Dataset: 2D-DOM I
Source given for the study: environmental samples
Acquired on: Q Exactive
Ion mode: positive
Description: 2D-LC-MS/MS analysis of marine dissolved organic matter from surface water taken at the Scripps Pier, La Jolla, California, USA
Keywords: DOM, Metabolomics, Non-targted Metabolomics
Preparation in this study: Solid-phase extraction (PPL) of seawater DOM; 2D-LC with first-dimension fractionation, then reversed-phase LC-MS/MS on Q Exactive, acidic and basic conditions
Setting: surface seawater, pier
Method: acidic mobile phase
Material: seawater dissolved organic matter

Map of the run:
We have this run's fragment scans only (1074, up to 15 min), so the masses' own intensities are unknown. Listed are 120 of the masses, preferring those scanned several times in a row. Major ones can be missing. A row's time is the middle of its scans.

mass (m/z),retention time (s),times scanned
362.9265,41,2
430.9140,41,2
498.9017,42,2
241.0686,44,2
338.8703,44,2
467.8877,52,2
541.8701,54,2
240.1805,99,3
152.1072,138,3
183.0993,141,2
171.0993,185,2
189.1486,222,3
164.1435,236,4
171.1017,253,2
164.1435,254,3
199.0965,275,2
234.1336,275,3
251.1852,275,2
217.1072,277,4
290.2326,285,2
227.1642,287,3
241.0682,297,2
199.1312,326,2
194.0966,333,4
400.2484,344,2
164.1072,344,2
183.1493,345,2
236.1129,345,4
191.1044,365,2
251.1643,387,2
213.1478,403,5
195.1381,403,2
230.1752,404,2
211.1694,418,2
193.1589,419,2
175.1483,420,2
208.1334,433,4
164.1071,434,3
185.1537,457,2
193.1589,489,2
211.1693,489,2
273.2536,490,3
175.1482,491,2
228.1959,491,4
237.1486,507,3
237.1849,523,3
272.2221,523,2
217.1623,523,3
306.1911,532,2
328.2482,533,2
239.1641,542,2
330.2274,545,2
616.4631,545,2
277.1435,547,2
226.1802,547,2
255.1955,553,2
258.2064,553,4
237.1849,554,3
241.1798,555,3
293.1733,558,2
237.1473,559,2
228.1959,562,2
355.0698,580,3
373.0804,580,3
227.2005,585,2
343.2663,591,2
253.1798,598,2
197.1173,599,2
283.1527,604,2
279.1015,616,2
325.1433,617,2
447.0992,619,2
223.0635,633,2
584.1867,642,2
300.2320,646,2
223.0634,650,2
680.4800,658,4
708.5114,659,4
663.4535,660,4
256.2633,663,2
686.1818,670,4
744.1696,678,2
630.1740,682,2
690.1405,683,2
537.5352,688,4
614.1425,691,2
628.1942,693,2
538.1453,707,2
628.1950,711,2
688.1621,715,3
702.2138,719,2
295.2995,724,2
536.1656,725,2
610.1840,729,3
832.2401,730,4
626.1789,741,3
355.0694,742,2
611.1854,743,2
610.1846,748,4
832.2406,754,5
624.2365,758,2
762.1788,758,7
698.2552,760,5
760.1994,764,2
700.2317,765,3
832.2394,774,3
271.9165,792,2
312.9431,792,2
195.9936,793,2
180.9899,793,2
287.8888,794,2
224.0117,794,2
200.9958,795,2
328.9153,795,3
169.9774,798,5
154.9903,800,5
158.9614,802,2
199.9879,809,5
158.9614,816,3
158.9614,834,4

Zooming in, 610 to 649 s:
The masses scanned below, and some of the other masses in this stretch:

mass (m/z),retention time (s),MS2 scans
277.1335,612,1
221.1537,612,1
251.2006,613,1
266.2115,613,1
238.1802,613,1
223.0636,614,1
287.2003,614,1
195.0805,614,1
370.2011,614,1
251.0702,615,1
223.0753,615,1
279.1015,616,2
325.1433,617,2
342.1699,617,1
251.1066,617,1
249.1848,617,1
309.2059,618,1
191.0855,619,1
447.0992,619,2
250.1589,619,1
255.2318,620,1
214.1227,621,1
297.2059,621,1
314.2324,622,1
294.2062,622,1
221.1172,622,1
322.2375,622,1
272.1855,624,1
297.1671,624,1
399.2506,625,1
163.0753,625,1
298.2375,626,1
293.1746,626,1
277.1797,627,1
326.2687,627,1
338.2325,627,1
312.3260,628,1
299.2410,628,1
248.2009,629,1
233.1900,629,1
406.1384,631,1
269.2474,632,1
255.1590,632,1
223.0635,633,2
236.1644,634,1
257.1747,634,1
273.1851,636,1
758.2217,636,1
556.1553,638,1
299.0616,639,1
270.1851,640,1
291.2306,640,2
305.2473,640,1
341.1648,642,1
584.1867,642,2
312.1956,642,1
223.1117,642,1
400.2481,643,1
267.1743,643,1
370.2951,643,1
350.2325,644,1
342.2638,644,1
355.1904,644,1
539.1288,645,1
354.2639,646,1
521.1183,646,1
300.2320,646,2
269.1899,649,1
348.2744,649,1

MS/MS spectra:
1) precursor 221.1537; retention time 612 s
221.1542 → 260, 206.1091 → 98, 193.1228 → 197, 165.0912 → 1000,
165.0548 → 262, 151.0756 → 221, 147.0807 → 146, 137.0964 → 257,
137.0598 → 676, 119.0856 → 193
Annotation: [M+H]+ of C14H20O2; best candidate, uncertain: 2,6-Di-tert-butyl-1,4-benzoquinone, CC(C)(C)C1=CC(=O)C=C(C(C)(C)C)C1=O. Estimated probability 0.61.
Ranked candidates for C14H20O2 [M+H]+:
  2,6-Di-tert-butyl-1,4-benzoquinone, CC(C)(C)C1=CC(=O)C=C(C(C)(C)C)C1=O: 0.61
  CC(C)(C)C1=CC(=O)C(C(C)(C)C)=CC1=O: 0.07
  2,2,5,7,8-Pentamethyl-6-chromanol, Cc1c(C)c2c(c(C)c1O)CCC(C)(C)O2: 0.06
  2,6-di(butan-2-yl)cyclohexa-2,5-diene-1,4-dione, CCC(C)C1=CC(=O)C=C(C(C)CC)C1=O: 0.04
  other: 0.22
Peaks:
  221.1542 precursor
  193.1228 C12H17O2+ loss of C2H4
  165.0912 C10H13O2+ loss of C4H8
  151.0756 C9H11O2+ loss of C5H10
  147.0807 C10H11O+ loss of C4H10O
  137.0964 C9H13O+ loss of C5H8O
  137.0598 C8H9O2+ loss of C6H12
  119.0856 C9H11+

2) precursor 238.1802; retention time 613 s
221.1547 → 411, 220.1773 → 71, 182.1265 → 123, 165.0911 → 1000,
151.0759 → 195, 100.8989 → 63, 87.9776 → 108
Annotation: Comes out with scan 1, and together they fit one molecule, C14H20O2, as [M+H]+ there and [M+NH4]+ here. That would make the ion C14H24NO2+.
Peaks:
  221.1547 C14H21O2+ loss of NH3
  165.0911 C10H13O2+ loss of C4H11N
  151.0759 C9H11O2+ loss of C5H13N

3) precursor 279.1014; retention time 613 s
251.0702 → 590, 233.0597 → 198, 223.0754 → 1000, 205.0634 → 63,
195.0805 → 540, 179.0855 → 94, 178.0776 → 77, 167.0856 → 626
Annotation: Ion formula C18H15O3+; adduct and structure open. Estimated probability 1.00.
Peaks:
  251.0702 C16H11O3+ loss of C2H4
  233.0597 C16H9O2+ loss of C2H6O
  223.0754 C15H11O2+ loss of C3H4O
  195.0805 C14H11O+ loss of C4H4O2
  179.0855 C14H11+
  167.0856 C13H11+

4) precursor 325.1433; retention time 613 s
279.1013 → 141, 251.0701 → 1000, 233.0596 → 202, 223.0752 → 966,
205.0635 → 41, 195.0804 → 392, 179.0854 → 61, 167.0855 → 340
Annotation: Ion formula C20H21O4+; adduct and structure open. Estimated probability 1.00.
Peaks:
  279.1013 C18H15O3+ loss of C2H6O
  251.0701 C16H11O3+ loss of C4H10O
  223.0752 C15H11O2+
  195.0804 C14H11O+
  179.0854 C14H11+
  167.0855 C13H11+

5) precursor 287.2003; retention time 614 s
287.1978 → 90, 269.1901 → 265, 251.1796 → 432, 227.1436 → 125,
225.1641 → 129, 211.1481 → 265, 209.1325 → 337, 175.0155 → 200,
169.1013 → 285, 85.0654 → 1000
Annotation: Ion formula C19H27O2+; adduct and structure open. Estimated probability 0.99.
Peaks:
  287.1978 precursor
  269.1901 C19H25O+ loss of H2O
  251.1796 C19H23+ loss of 2 H2O
  227.1436 C16H19O+ loss of C3H8O
  225.1641 C17H21+ loss of C2H6O2
  211.1481 C16H19+ loss of C3H8O2
  209.1325 C16H17+
  169.1013 C13H13+
  85.0654 C5H9O+

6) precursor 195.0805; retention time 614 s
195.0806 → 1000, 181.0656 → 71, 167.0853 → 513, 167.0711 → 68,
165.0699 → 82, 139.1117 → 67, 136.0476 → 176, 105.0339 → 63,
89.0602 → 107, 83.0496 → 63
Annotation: Ion formula C14H11O+; adduct and structure open. Estimated probability 1.00.
Peaks:
  195.0806 precursor
  181.0656 C13H9O+ loss of CH2
  167.0853 C13H11+ loss of CO
  165.0699 C13H9+ loss of CH2O
  105.0339 C7H5O+ loss of C7H6

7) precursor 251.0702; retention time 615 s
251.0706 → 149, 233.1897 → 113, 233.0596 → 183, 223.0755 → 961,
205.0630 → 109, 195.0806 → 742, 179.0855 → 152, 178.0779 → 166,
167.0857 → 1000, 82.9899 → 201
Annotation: Ion formula C16H11O3+; adduct and structure open. Estimated probability 1.00.
Peaks:
  251.0706 precursor
  233.0596 C16H9O2+ loss of H2O
  223.0755 C15H11O2+ loss of CO
  195.0806 C14H11O+ loss of C2O2
  179.0855 C14H11+ loss of C2O3
  178.0779 C14H10+•
  167.0857 C13H11+ loss of C3O3

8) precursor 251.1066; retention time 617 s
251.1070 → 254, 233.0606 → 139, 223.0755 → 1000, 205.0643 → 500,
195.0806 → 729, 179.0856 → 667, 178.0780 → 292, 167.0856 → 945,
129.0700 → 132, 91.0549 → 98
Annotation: Ion formula C17H15O2+; adduct and structure open. Estimated probability 1.00.
Peaks:
  251.1070 precursor
  223.0755 C15H11O2+ loss of C2H4
  205.0643 C15H9O+ loss of C2H6O
  195.0806 C14H11O+ loss of C3H4O
  179.0856 C14H11+ loss of C3H4O2
  178.0780 C14H10+•
  167.0856 C13H11+ loss of C4H4O2
  129.0700 C10H9+
  91.0549 C7H7+

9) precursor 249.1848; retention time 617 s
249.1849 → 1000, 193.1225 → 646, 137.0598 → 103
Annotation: Ion formula C16H25O2+; adduct and structure open. Estimated probability 1.00.
Peaks:
  249.1849 precursor
  193.1225 C12H17O2+ loss of C4H8
  137.0598 C8H9O2+

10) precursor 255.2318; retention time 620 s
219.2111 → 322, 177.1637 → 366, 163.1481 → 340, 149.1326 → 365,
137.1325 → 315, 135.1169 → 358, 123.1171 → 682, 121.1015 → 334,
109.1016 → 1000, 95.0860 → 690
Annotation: Ion formula C16H31O2+; adduct and structure open. Estimated probability 1.00.
Peaks:
  219.2111 C16H27+ loss of 2 H2O
  177.1637 C13H21+
  137.1325 C10H17+
  135.1169 C10H15+
  123.1171 C9H15+
  121.1015 C9H13+
  109.1016 C8H13+
  95.0860 C7H11+

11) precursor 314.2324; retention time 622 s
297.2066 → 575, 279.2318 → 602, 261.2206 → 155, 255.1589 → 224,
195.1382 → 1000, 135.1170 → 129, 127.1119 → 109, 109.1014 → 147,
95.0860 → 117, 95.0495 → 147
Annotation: Likely formula C17H28O4 ([M+NH4]+, ion C17H32NO4+). Estimated probability 0.87.
Peaks:
  297.2066 C17H29O4+ loss of NH3
  255.1589 C14H23O4+ loss of C3H9N
  195.1382 C12H19O2+
  135.1170 C10H15+
  127.1119 C8H15O+
  109.1014 C8H13+
  95.0860 C7H11+
  95.0495 C6H7O+

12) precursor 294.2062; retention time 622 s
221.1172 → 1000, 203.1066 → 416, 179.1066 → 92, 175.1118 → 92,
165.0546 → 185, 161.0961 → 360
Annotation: Ion formula C17H28NO3+; adduct and structure open. Estimated probability 1.00. Likely class: Benzene and substituted derivatives.
Peaks:
  221.1172 C13H17O3+ loss of C4H11N
  179.1066 C11H15O2+
  175.1118 C12H15O+
  165.0546 C9H9O3+
  161.0961 C11H13O+

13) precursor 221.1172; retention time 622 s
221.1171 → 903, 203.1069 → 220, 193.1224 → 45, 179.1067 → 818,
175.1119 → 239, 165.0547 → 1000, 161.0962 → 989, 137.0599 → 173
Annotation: Ion formula C13H17O3+; adduct and structure open. Estimated probability 1.00.
Peaks:
  221.1171 precursor
  203.1069 C13H15O2+ loss of H2O
  193.1224 C12H17O2+ loss of CO
  179.1067 C11H15O2+ loss of C2H2O
  175.1119 C12H15O+ loss of CH2O2
  165.0547 C9H9O3+ loss of C4H8
  161.0962 C11H13O+ loss of C2H4O2
  137.0599 C8H9O2+ loss of C5H8O

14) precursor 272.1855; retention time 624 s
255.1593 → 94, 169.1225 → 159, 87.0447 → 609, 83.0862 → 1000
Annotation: Ion formula C14H26NO4+; adduct and structure open. Estimated probability 1.00.
Peaks:
  255.1593 C14H23O4+ loss of NH3
  169.1225 C10H17O2+
  87.0447 C4H7O2+
  83.0862 C6H11+

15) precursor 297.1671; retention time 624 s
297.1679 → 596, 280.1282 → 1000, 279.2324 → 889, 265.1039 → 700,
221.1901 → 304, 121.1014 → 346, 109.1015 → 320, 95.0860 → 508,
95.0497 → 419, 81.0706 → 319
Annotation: Likely formula C14H26O5 ([M+Na]+, ion C14H26NaO5+). This ion alone may not settle the call. Estimated probability 0.77.
Peaks:
  297.1679 precursor
  121.1014 C9H13+
  109.1015 C8H13+
  95.0860 C7H11+
  95.0497 C6H7O+
  81.0706 C6H9+

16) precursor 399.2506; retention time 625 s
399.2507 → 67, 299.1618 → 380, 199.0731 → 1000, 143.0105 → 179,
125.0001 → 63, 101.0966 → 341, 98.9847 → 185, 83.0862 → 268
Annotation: Putatively Tri(butoxyethyl)phosphate (C18H39O7P, [M+H]+): CCCCOCCOP(=O)(OCCOCCCC)OCCOCCCC.
Peaks:
  399.2507 precursor
  299.1618 C12H28O6P+ (piece *OP(=O)(OCCOCCCC)OCCOCCCC)
  199.0731 C6H16O5P+
  143.0105 C2H8O5P+
  125.0001 C2H6O4P+
  101.0966 C6H13O+ (piece *CCOCCCC)
  98.9847 H4O4P+
  83.0862 C6H11+

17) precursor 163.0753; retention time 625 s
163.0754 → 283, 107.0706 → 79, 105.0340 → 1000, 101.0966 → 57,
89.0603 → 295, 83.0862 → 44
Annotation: Ion formula C10H11O2+; adduct and structure open. Estimated probability 1.00.
Ranked candidates for C10H10O2 [M+H]+:
  Benzoylacetone, CC(=O)CC(=O)c1ccccc1: 0.29
  Allyl benzoate, C=CCOC(=O)c1ccccc1: 0.10
  other: 0.61
Peaks:
  163.0754 precursor
  105.0340 C7H5O+ loss of C3H6O

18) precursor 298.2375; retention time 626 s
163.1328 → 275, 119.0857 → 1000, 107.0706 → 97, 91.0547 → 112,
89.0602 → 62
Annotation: Likely formula C17H28O3 ([M+NH4]+, ion C17H32NO3+). Estimated probability 0.94. Likely class: Benzene and substituted derivatives.
Ranked candidates for C17H28O3 [M+NH4]+:
  CCCCOCCOCCOC(C)(C)c1ccccc1 (in silico): 0.14
  other: 0.86
Peaks:
  163.1328 C8H19O3+
  119.0857 C9H11+
  107.0706 C4H11O3+
  91.0547 C7H7+

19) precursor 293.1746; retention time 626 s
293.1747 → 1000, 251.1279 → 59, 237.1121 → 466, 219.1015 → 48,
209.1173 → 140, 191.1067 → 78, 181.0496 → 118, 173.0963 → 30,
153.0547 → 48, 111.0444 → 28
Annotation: Ion formula C17H25O4+; adduct and structure open. Estimated probability 0.99.
Peaks:
  293.1747 precursor
  251.1279 C14H19O4+ loss of C3H6
  237.1121 C13H17O4+ loss of C4H8
  219.1015 C13H15O3+ loss of C4H10O
  209.1173 C12H17O3+ loss of C5H8O
  191.1067 C12H15O2+
  181.0496 C9H9O4+
  173.0963 C12H13O+
  153.0547 C8H9O3+
  111.0444 C6H7O2+

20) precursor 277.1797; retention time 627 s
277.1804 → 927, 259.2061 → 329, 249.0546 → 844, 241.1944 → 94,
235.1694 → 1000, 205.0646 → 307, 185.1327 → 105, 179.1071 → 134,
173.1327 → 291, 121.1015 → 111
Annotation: Ion formula C17H25O3+; adduct and structure open. Estimated probability 1.00.
Peaks:
  277.1804 precursor
  235.1694 C15H23O2+ loss of C2H2O
  185.1327 C14H17+ loss of C3H8O3
  179.1071 C11H15O2+ loss of C6H10O
  173.1327 C13H17+
  121.1015 C9H13+

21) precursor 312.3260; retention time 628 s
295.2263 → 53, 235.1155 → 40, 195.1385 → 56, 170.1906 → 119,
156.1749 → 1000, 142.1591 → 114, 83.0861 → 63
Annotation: Ion formula C20H42NO+; adduct and structure open. Estimated probability 0.99.
Peaks:
  170.1906 C11H24N+
  156.1749 C10H22N+
  142.1591 C9H20N+
  83.0861 C6H11+

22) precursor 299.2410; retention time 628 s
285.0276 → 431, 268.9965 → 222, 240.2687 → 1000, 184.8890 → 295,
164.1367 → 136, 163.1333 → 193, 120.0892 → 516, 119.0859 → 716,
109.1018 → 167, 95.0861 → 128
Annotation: Small ions: 109.1018 C8H13+, 95.0861 C7H11+. No formula scored well. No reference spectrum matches.

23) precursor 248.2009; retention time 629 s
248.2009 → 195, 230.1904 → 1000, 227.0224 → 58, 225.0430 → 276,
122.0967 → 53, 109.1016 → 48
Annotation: Likely formula C16H25NO ([M+H]+, ion C16H26NO+). Estimated probability 0.98.
Peaks:
  248.2009 precursor
  230.1904 C16H24N+ loss of H2O
  122.0967 C8H12N+
  109.1016 C8H13+

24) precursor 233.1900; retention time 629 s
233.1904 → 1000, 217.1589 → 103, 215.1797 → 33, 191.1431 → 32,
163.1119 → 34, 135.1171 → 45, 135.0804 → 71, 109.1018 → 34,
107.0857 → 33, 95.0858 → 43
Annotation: Ion formula C16H25O+; adduct and structure open. Estimated probability 0.98.
Peaks:
  233.1904 precursor
  217.1589 C15H21O+ loss of CH4
  215.1797 C16H23+ loss of H2O
  191.1431 C13H19O+ loss of C3H6
  163.1119 C11H15O+ loss of C5H10
  135.1171 C10H15+ loss of C6H10O
  135.0804 C9H11O+ loss of C7H14
  109.1018 C8H13+
  107.0857 C8H11+
  95.0858 C7H11+

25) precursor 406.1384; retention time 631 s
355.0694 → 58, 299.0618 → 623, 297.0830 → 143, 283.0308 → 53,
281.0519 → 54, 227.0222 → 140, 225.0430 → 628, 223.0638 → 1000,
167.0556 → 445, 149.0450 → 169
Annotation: Reads as siloxane background ion. Estimated probability 0.95.

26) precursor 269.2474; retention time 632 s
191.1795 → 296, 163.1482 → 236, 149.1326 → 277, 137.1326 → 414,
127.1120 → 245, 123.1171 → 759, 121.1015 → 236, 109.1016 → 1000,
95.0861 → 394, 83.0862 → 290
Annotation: Likely formula C17H32O2 ([M+H]+, ion C17H33O2+). Estimated probability 0.83.
Peaks:
  191.1795 C14H23+
  137.1326 C10H17+
  127.1120 C8H15O+
  123.1171 C9H15+
  121.1015 C9H13+
  109.1016 C8H13+
  95.0861 C7H11+
  83.0862 C6H11+

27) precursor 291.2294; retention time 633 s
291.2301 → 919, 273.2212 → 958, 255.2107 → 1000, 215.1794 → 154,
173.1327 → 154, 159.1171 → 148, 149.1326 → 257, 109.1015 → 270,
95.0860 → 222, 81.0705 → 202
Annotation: Ion formula C17H32NaO2+; adduct and structure open. This ion alone may not settle the call.

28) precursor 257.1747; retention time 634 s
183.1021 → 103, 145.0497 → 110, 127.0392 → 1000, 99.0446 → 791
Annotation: Likely formula C14H24O4 ([M+H]+, ion C14H25O4+). Estimated probability 0.98.
Peaks:
  183.1021 C10H15O3+ loss of C4H10O
  145.0497 C6H9O4+
  127.0392 C6H7O3+
  99.0446 C5H7O2+

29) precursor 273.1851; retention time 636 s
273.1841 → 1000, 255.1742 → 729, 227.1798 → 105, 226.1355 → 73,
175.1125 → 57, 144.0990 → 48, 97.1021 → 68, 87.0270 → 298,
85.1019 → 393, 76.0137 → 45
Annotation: Ion formula C18H25O2+; adduct and structure open. Estimated probability 0.96.
Peaks:
  273.1841 precursor
  255.1742 C18H23O+ loss of H2O
  227.1798 C17H23+ loss of CH2O2
  226.1355 C16H18O+•
  175.1125 C12H15O+ loss of C6H10O
  97.1021 C7H13+
  85.1019 C6H13+

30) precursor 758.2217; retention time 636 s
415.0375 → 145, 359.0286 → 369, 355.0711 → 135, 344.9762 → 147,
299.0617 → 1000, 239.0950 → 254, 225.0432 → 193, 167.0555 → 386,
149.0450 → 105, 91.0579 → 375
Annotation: Reads as siloxane background ion. Estimated probability 0.95.

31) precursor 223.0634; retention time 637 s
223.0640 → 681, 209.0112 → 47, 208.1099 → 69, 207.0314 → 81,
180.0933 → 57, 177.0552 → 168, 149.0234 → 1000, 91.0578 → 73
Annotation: Probably not a sample metabolite as such: calcium adduct ion, CaC10H15O3+. Estimated probability 0.57.

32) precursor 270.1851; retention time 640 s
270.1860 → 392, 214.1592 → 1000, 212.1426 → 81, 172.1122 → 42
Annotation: Likely formula C18H23NO ([M+H]+, ion C18H24NO+). Estimated probability 0.88. Likely class: Indoles and derivatives.
Peaks:
  270.1860 precursor
  214.1592 C15H20N+ loss of C3H4O
  172.1122 C12H14N+ loss of C6H10O

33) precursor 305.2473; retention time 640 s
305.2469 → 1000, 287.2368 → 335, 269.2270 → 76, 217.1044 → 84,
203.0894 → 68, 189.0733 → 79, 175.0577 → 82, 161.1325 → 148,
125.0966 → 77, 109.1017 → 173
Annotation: Likely formula C20H32O2 ([M+H]+, ion C20H33O2+). Estimated probability 0.81.
Peaks:
  305.2469 precursor
  287.2368 C20H31O+ loss of H2O
  269.2270 C20H29+ loss of 2 H2O
  161.1325 C12H17+
  125.0966 C8H13O+
  109.1017 C8H13+

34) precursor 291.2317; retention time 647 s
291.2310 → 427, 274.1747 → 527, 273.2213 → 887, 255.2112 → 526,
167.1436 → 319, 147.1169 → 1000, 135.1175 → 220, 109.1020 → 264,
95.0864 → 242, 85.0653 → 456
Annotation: Likely formula C19H30O2 ([M+H]+, ion C19H31O2+). Estimated probability 0.77.
Ranked candidates for C19H30O2 [M+H]+:
  androst-5-en-3beta,17beta-diol, CC12CCC(O)CC1=CCC1C2CCC2(C)C(O)CCC12: 0.17
  other: 0.83
Peaks:
  291.2310 precursor
  273.2213 C19H29O+ loss of H2O
  255.2112 C19H27+ loss of 2 H2O
  167.1436 C11H19O+
  147.1169 C11H15+
  135.1175 C10H15+
  109.1020 C8H13+
  95.0864 C7H11+
  85.0653 C5H9O+

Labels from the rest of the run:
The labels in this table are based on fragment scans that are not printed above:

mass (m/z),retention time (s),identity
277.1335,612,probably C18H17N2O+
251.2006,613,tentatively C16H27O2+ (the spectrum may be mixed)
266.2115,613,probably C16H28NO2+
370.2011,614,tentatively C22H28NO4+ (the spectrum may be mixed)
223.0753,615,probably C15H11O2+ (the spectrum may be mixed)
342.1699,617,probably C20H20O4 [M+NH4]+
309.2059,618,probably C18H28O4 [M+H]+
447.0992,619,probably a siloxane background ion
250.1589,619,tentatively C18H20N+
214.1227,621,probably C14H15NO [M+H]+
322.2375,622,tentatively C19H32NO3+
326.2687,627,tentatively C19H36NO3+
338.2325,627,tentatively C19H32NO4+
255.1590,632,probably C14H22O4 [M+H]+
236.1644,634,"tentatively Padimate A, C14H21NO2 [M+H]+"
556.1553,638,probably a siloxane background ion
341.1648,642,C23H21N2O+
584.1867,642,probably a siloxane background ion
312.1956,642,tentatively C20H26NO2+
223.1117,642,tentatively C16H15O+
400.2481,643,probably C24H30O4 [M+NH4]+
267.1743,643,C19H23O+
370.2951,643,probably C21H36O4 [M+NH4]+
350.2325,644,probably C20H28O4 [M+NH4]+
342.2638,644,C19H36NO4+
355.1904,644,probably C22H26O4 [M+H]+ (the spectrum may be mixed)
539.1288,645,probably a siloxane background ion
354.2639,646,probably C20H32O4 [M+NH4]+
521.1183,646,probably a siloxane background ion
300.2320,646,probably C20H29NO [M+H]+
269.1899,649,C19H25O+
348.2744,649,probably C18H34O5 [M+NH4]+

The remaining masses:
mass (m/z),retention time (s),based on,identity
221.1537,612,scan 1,"tentatively 2,6-Di-tert-butyl-1,4-benzoquinone, C14H20O2 [M+H]+, usually a lab contaminant"
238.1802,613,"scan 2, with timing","probably [M+NH4]+ of the molecule that gives 221.1537 (tentatively 2,6-Di-tert-butyl-1,4-benzoquinone), usually a lab contaminant"
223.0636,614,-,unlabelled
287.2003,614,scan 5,C19H27O2+
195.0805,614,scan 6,C14H11O+
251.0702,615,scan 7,C16H11O3+
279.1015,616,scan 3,C18H15O3+
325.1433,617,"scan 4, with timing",probably [M+H]+ of the molecule that gives 342.1699 (C20H20O4)
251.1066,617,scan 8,C17H15O2+
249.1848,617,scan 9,C16H25O2+
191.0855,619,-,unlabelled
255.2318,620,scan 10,C16H31O2+
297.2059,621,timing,probably [M+H]+ of the molecule that gives 314.2324 (C17H28O4)
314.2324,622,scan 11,probably C17H28O4 [M+NH4]+
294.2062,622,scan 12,C17H28NO3+
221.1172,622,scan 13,C13H17O3+
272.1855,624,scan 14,C14H26NO4+
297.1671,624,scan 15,probably C14H26O5 [M+Na]+
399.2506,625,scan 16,"putatively Tri(butoxyethyl)phosphate, C18H39O7P [M+H]+, usually a lab contaminant"
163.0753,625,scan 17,C10H11O2+
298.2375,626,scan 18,probably C17H28O3 [M+NH4]+
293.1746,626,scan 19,C17H25O4+
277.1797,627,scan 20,C17H25O3+
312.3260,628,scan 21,C20H42NO+
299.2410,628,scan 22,unlabelled
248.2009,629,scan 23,probably C16H25NO [M+H]+
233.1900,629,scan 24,C16H25O+
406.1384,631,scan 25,probably a siloxane background ion
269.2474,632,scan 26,probably C17H32O2 [M+H]+
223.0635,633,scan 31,probably a calcium adduct ion
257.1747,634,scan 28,probably C14H24O4 [M+H]+
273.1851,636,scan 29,C18H25O2+
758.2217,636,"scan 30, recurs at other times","probably a siloxane background ion (perhaps background, or a peak's tail)"
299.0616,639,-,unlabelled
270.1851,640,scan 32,probably C18H23NO [M+H]+
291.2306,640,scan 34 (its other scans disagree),probably C19H30O2 [M+H]+
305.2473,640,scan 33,probably C20H32O2 [M+H]+

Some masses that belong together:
- At 612 s, 2 masses probably come from one molecule, tentatively 2,6-Di-tert-butyl-1,4-benzoquinone (C14H20O2), usually a lab contaminant: 221.1537 [M+H]+ and 238.1802 [M+NH4]+.
- At 617 s, 2 masses probably come from one molecule, C20H20O4: 342.1699 [M+NH4]+ and 325.1433 [M+H]+.
- At 622 s, 2 masses probably come from one molecule, C17H28O4: 314.2324 [M+NH4]+ and 297.2059 [M+H]+.